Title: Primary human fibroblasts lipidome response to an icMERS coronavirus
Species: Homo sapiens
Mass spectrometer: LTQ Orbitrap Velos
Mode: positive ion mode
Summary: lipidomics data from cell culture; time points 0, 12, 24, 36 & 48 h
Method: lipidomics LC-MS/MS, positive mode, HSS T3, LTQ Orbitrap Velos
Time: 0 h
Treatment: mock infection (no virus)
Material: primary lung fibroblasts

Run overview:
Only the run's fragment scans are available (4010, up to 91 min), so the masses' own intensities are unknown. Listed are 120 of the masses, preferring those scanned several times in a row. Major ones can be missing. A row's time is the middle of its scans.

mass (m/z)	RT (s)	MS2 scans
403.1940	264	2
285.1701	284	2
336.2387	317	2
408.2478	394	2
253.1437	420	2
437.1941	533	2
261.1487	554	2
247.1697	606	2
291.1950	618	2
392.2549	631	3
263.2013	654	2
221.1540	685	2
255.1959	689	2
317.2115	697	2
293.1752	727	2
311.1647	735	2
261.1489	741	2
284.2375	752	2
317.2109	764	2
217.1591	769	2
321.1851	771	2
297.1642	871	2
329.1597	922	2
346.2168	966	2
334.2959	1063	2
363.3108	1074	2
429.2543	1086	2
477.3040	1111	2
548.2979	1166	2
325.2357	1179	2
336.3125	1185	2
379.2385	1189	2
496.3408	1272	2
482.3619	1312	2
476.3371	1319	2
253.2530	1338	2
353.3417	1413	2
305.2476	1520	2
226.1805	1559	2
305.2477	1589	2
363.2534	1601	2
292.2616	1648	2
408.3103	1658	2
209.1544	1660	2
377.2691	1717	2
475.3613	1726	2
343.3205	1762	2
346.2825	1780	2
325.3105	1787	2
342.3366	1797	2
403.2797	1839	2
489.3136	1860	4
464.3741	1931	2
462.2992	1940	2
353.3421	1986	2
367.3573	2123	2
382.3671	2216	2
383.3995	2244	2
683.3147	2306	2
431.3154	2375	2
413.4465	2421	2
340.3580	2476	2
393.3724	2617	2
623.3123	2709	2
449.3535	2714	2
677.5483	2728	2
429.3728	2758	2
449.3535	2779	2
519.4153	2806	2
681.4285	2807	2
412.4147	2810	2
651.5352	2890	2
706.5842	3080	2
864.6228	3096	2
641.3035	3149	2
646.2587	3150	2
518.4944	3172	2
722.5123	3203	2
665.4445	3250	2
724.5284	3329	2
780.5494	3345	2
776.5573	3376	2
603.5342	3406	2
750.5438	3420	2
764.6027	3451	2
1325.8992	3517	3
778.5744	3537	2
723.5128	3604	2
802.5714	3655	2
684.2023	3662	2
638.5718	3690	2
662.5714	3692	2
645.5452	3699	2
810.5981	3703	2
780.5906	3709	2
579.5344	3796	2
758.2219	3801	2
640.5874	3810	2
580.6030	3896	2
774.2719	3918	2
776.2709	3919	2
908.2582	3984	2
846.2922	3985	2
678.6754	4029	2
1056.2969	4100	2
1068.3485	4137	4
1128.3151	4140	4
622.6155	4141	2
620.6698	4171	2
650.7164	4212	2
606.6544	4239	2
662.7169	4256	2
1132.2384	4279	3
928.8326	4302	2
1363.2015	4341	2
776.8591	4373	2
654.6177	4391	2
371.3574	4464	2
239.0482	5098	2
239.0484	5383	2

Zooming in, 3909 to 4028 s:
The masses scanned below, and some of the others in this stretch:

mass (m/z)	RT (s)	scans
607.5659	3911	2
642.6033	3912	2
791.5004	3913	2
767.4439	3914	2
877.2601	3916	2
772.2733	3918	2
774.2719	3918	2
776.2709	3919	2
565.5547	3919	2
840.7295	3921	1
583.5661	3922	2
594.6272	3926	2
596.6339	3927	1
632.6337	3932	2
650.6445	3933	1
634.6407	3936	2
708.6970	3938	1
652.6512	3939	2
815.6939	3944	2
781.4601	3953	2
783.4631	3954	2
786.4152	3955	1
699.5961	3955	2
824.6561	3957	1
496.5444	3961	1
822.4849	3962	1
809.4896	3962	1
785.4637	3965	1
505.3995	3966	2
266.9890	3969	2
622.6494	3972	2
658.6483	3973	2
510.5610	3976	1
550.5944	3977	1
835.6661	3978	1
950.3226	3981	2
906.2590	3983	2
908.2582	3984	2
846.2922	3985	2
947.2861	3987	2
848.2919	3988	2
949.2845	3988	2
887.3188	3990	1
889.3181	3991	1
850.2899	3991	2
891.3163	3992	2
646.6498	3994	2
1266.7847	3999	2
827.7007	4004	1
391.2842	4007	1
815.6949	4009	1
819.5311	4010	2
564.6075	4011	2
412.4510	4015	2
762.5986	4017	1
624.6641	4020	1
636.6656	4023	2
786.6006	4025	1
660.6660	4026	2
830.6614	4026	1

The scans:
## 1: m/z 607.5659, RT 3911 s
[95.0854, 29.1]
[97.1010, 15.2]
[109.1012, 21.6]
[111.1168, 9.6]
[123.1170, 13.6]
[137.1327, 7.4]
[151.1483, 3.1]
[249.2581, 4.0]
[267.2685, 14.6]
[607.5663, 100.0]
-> Ion formula C39H75O4+; adduct and structure open. Confidence 1.00. Class: Glycerolipids.
Peaks: 607.5663: C39H75O4+ (precursor); 267.2685: C18H35O+; 249.2581: C18H33+; 151.1483: C11H19+; 137.1327: C10H17+; 123.1170: C9H15+; 111.1168: C8H15+; 109.1012: C8H13+; 97.1010: C7H13+; 95.0854: C7H11+

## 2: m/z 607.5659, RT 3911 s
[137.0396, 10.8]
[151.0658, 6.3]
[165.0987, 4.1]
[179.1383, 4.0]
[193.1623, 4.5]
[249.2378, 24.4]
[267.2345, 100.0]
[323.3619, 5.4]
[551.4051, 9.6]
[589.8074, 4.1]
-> Ion formula C39H75O4+; adduct and structure open. This scan alone may not settle the call.

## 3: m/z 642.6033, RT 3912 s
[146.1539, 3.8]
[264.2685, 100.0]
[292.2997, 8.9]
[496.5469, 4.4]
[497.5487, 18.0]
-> Likely the lipid Cer 39:0;O4 (C39H79NO5, [M+H]+). Confidence 0.84.
Peaks: 496.5469: C33H70NO+; 292.2997: C20H38N+; 264.2685: C18H34N+

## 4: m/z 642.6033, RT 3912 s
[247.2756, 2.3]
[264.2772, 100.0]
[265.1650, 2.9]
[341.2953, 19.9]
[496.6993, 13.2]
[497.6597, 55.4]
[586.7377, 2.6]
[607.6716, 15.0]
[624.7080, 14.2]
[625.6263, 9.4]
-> Best ion formula, uncertain: C39H80NO5+. This scan alone may not settle the call. Some main peaks are unassigned, so the spectrum may be mixed.

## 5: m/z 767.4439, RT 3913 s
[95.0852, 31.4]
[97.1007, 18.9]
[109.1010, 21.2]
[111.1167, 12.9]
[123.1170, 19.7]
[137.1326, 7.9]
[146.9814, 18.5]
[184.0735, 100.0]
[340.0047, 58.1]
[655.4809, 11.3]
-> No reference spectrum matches. No formula scored well. By mass alone: 137.1326 C10H17+, 123.1170 C9H15+, 111.1167 C8H15+, 109.1010 C8H13+, 97.1007 C7H13+, 95.0852 C7H11+.

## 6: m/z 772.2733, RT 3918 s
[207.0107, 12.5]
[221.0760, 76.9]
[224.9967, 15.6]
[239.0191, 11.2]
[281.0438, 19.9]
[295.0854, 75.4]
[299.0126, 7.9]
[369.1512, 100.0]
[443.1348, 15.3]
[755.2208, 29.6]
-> Likely siloxane background ion. This scan alone may not settle the call. Confidence 0.93.

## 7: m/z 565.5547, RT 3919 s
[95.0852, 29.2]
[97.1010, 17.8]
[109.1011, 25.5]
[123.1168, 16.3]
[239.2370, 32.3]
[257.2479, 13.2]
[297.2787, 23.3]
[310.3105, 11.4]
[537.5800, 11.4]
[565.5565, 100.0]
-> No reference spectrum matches. Formula candidates: C37H73O3+, score 0.51. Top candidate: [M+H]+ of C37H72O3. Assuming C37H73O3+: fragment formulas: 297.2787 C19H37O2+, 257.2479 C16H33O2+, 239.2370 C16H31O+, 123.1168 C9H15+, 109.1011 C8H13+, 97.1010 C7H13+, 95.0852 C7H11+.

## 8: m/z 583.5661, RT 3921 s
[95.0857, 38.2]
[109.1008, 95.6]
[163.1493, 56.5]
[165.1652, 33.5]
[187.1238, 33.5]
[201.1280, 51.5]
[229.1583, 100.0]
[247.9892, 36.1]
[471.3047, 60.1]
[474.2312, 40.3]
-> Best ion formula, uncertain: C37H75O4+. This scan alone may not settle the call.

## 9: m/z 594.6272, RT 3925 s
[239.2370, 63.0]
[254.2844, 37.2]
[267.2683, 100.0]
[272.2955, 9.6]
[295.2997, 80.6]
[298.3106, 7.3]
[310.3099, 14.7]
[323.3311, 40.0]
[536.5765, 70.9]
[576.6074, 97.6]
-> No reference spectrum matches. No formula scored well.

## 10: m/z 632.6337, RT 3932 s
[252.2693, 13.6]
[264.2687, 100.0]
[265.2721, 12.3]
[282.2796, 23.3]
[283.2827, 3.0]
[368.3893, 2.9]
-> [M+H-H2O]+ of Cer 18:1;O2/24:0, C42H83NO3 (rule-based lipid annotation).
Peaks: 282.2796: C18H36NO+; 264.2687: C18H34N+; 252.2693: C17H34N+

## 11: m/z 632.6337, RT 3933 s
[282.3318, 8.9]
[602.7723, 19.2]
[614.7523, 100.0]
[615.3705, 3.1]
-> Likely inorganic or metal-containing ion. Confidence 0.80.

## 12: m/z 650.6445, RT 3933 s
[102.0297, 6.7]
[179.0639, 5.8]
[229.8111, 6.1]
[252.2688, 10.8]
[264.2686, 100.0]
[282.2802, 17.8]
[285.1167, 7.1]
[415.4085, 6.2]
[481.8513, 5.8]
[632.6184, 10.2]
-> ceramide; Cer 18:1;O2/24:0; C42H83NO3; [M+H]+. Double-bond positions are not determined.
Peaks: 282.2802: C18H36NO+; 264.2686: C18H34N+; 252.2688: C17H34N+

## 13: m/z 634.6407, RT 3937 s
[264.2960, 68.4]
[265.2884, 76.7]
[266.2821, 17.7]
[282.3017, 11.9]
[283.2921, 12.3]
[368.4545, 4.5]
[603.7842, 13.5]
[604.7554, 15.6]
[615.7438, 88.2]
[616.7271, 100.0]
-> Best ion formula, uncertain: C42H82NO2+. The selected precursor is its M+2 isotope peak.

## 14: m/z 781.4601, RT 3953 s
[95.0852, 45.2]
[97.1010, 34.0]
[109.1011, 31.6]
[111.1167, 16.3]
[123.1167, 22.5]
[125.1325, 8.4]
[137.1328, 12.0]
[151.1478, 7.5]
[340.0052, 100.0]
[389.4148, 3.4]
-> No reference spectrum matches. No formula scored well. By mass alone: 151.1478 C11H19+, 137.1328 C10H17+, 125.1325 C9H17+, 123.1167 C9H15+, 111.1167 C8H15+, 109.1011 C8H13+, 97.1010 C7H13+, 95.0852 C7H11+.

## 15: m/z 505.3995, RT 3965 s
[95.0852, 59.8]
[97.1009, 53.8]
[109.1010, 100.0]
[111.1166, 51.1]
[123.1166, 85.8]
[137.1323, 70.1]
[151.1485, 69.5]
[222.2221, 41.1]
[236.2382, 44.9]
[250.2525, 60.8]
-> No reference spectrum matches. Formula candidates: C30H53N2O4+, score 0.73. Top candidate: [M+H]+ of C30H52N2O4. Assuming C30H53N2O4+: fragments: 250.2525 C17H32N+, 236.2382 C16H30N+, 222.2221 C15H28N+, 151.1485 C11H19+, 137.1323 C10H17+, 123.1166 C9H15+, 111.1166 C8H15+, 109.1010 C8H13+, 97.1009 C7H13+, 95.0852 C7H11+.

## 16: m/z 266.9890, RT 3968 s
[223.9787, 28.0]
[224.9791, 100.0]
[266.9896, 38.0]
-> Likely inorganic or metal-containing ion. Confidence 0.80.

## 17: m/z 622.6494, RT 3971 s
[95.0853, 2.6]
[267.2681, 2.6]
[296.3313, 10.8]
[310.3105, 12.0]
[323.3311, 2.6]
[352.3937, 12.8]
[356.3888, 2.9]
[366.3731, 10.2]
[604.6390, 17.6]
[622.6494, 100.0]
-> Ion formula C41H84NO2+; adduct and structure open. Confidence 0.94.
Peaks: 622.6494: C41H84NO2+ (precursor); 604.6390: C41H82NO+; 366.3731: C24H48NO+; 356.3888: C23H50NO+; 352.3937: C24H50N+; 323.3311: C22H43O+; 310.3105: C20H40NO+; 296.3313: C20H42N+; 267.2681: C18H35O+; 95.0853: C7H11+

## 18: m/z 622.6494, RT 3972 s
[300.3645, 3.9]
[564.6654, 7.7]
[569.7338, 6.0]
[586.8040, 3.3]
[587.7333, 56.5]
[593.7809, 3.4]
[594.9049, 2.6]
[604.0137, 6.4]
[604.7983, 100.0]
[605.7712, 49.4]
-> Ion formula C41H84NO2+; adduct and structure open. This scan alone may not settle the call.

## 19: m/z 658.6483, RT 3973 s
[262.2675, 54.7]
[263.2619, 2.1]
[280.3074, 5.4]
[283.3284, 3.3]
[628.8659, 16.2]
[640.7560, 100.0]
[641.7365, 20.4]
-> Likely inorganic or metal-containing ion. Confidence 0.65.

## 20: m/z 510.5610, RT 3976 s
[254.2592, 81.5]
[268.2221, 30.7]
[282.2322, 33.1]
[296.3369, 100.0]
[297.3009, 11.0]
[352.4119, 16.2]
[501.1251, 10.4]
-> Ion formula C34H72NO+; adduct and structure open. This scan alone may not settle the call.

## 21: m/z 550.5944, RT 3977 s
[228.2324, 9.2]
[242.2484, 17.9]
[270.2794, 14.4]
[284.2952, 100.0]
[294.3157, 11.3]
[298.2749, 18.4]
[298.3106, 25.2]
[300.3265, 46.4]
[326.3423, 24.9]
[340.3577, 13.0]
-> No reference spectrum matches. Formula candidates: C37H76NO+, score 0.62. Top candidate: [M+H]+ of C37H75NO. Assuming C37H76NO+: fragment formulas: 340.3577 C22H46NO+, 326.3423 C21H44NO+, 300.3265 C19H42NO+, 298.3106 C19H40NO+, 294.3157 C20H40N+, 284.2952 C18H38NO+, 270.2794 C17H36NO+, 242.2484 C15H32NO+, 228.2324 C14H30NO+.

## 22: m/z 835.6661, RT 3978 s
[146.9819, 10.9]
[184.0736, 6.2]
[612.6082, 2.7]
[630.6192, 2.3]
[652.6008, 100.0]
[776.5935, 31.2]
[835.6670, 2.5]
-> [M+Na]+ of SM 42:2;O2, C47H93N2O6P. Confidence 0.94.
Peaks: 835.6670: C47H93N2NaO6P+ (precursor); 776.5935: C44H84NNaO6P+; 146.9819: C2H5NaO4P+

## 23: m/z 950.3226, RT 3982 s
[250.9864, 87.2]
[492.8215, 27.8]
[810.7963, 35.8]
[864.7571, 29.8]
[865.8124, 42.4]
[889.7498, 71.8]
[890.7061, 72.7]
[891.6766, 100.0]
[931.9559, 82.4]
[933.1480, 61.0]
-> Likely siloxane background ion. This scan alone may not settle the call. Confidence 0.93.

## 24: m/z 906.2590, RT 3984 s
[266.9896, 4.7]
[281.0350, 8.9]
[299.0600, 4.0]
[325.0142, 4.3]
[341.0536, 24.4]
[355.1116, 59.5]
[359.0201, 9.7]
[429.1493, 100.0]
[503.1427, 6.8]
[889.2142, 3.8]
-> Likely siloxane background ion. This scan alone may not settle the call. Confidence 0.93.

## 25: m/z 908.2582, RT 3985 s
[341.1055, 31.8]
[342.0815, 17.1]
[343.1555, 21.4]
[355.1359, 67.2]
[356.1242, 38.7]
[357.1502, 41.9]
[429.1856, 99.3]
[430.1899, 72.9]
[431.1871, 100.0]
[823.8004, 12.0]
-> Likely siloxane background ion. This scan alone may not settle the call. Confidence 0.93.

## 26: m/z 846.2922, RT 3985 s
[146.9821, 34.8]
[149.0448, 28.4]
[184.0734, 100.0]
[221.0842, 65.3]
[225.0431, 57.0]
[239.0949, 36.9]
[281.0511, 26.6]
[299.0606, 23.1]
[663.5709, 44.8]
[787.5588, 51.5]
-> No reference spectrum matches. No formula scored well.

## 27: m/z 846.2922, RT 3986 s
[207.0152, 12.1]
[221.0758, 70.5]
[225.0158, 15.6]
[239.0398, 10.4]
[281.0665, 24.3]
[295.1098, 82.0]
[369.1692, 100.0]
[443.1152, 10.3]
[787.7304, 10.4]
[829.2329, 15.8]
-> Likely siloxane background ion. This scan alone may not settle the call. Confidence 0.93.

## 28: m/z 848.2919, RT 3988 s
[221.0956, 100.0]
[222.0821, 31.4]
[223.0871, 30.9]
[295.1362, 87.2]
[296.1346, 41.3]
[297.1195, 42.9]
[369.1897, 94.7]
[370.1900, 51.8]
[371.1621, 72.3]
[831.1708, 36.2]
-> Likely siloxane background ion. This scan alone may not settle the call. Confidence 0.93.

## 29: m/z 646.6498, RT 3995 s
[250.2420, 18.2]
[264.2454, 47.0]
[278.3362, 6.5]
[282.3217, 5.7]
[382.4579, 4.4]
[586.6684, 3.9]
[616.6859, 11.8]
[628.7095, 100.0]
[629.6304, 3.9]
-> Ion formula C43H84NO2+; adduct and structure open. This scan alone may not settle the call. Some main peaks are unassigned, so the spectrum may be mixed.

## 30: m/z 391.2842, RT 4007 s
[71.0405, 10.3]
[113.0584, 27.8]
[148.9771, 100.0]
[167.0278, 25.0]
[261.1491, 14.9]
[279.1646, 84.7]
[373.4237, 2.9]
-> Ion C24H39O4+, likely [M+H]+ of C24H38O4; structure open. Some main peaks are unassigned, so the spectrum may be mixed.

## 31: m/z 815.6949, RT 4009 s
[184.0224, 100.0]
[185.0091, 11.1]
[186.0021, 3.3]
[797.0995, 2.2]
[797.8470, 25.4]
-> Best ion formula, uncertain: C47H96N2O6P+. This scan alone may not settle the call.

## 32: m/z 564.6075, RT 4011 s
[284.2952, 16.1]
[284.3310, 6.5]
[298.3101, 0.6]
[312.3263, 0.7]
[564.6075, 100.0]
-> Ion C38H78NO+, likely [M+H]+ of C38H77NO; structure open. Confidence 0.97.
Chance of each structure for C38H77NO [M+H]+: CCCCCCCCCCCCCCCCCCCCNC(=O)CCCCCCCCCCCCCCCCC (in silico): 11%; N-octadecylicosanamide, CCCCCCCCCCCCCCCCCCCC(=O)NCCCCCCCCCCCCCCCCCC: 7%; CCCCCCCCCCCCCCCCCCCNC(=O)CCCCCCCCCCCCCCCCCC (in silico): 7%; not listed: 75%
Peaks: 564.6075: C38H78NO+ (precursor); 312.3263: C20H42NO+; 284.3310: C19H42N+; 284.2952: C18H38NO+

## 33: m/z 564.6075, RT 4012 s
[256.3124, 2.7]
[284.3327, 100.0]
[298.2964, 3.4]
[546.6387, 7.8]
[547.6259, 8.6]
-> Ion C38H78NO+, likely [M+H]+ of C38H77NO; structure open. This scan alone may not settle the call. Confidence 0.90.
Chance of each structure for C38H77NO [M+H]+: CCCCCCCCCCCCCCCCCCCCNC(=O)CCCCCCCCCCCCCCCCC (in silico): 10%; N-octadecylicosanamide, CCCCCCCCCCCCCCCCCCCC(=O)NCCCCCCCCCCCCCCCCCC: 6%; CCCCCCCCCCCCCCCCCCCNC(=O)CCCCCCCCCCCCCCCCCC (in silico): 6%; not listed: 78%
Peaks: 284.3327: C19H42N+

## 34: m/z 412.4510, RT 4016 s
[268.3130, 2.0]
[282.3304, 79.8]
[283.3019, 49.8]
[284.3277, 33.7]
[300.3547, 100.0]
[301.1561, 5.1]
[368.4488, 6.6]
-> Ion formula C27H58NO+; adduct and structure open. This scan alone may not settle the call. Some main peaks are unassigned, so the spectrum may be mixed.

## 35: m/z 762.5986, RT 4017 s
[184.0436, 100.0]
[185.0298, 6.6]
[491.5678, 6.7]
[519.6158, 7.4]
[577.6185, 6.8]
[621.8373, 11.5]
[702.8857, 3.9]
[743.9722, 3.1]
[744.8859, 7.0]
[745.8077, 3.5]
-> Tentatively CCCCCCCCCCCCCCCC(=O)OCC(COP(=O)(OCC)OCC[N+](C)(C)C)OC(=O)CCCCCCCCCCCCCCC or a related isomer (C42H85NO8P, [M]+). Confidence 0.50.

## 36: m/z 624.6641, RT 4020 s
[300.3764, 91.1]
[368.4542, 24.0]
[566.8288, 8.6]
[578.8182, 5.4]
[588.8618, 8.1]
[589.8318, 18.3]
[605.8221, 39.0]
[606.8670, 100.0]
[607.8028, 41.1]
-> Likely inorganic or metal-containing ion. Confidence 0.65.

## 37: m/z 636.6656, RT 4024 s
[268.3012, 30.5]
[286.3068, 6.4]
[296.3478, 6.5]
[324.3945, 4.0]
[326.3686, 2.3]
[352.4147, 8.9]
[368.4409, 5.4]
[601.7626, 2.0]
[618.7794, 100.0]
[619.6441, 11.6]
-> Ion formula C42H86NO2+; adduct and structure open. This scan alone may not settle the call. Some main peaks are unassigned, so the spectrum may be mixed.

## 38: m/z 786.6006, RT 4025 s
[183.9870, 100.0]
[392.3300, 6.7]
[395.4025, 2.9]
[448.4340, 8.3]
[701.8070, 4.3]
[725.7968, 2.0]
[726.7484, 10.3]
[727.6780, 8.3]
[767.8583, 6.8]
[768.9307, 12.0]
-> Best ion formula, uncertain: C44H85NO8P+. This scan alone may not settle the call.

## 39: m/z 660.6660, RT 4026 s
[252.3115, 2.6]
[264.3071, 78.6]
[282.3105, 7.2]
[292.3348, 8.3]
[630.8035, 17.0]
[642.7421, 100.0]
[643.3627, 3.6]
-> Ion formula C44H86NO2+; adduct and structure open. This scan alone may not settle the call. Some main peaks are unassigned, so the spectrum may be mixed.

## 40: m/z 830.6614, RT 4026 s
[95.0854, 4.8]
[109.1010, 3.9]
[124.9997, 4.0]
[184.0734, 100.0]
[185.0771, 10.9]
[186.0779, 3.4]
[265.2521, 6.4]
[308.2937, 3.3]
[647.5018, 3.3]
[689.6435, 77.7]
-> Ion formula C47H93NO8P+; adduct and structure open. Confidence 0.97. Class: Glycerophospholipids.
Peaks: 689.6435: C45H85O4+; 265.2521: C18H33O+; 184.0734: C5H15NO4P+; 95.0854: C7H11+

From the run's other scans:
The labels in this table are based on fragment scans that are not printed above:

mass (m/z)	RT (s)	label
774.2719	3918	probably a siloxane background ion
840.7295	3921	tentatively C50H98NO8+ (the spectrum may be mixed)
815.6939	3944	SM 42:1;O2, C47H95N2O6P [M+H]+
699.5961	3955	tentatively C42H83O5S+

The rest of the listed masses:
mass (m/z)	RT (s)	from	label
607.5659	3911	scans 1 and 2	C39H75O4+
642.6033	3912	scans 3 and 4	likely Cer 39:0;O4, C39H79NO5 [M+H]+
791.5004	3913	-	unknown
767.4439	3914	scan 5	unknown
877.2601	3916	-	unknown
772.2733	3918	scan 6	probably a siloxane background ion
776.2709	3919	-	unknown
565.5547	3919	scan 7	unknown
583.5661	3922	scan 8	tentatively C37H75O4+
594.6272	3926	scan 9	unknown
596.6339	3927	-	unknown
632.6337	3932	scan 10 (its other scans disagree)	Cer 18:1;O2/24:0, C42H83NO3 [M+H-H2O]+
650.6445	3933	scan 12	Cer 18:1;O2/24:0, C42H83NO3 [M+H]+
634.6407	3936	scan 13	perhaps an isotope peak of C42H82NO2+
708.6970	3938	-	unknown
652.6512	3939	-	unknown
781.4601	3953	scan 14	unknown
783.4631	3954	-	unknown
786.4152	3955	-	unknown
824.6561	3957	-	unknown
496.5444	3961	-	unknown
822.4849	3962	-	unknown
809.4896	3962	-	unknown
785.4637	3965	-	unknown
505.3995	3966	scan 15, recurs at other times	unknown (perhaps background, or a peak's tail)
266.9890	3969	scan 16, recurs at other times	probably an inorganic or metal-containing ion (perhaps background, or a peak's tail)
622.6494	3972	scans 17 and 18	C41H84NO2+
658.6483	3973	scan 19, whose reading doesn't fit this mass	unknown
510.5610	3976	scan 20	probably C34H72NO+
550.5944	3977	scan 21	unknown
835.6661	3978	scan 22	SM 42:2;O2, C47H93N2O6P [M+Na]+
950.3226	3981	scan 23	probably a siloxane background ion
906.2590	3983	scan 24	probably a siloxane background ion
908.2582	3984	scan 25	probably a siloxane background ion
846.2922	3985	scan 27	probably a siloxane background ion
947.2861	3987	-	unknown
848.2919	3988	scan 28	probably a siloxane background ion
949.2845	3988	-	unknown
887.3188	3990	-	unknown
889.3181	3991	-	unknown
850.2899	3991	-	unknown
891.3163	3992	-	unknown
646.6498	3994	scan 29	probably C43H84NO2+ (the spectrum may be mixed)
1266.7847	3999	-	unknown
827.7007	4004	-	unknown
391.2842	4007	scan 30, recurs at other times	probably C24H38O4 [M+H]+ (the spectrum may be mixed) (perhaps background, or a peak's tail)
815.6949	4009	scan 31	tentatively C47H96N2O6P+
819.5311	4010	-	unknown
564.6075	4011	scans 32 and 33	probably C38H77NO [M+H]+
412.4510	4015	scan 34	probably C27H58NO+ (the spectrum may be mixed)
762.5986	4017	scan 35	tentatively CCCCCCCCCCCCCCCC(=O)OCC(COP(=O)(OCC)OCC[N+](C)(C)C)OC(=O)CCCCCCCCCCCCCCC or an isomer, C42H85NO8P [M]+
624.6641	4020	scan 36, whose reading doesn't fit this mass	unknown
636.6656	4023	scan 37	probably C42H86NO2+ (the spectrum may be mixed)
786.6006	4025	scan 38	tentatively C44H85NO8P+
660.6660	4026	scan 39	probably C44H86NO2+ (the spectrum may be mixed)
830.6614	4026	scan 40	C47H93NO8P+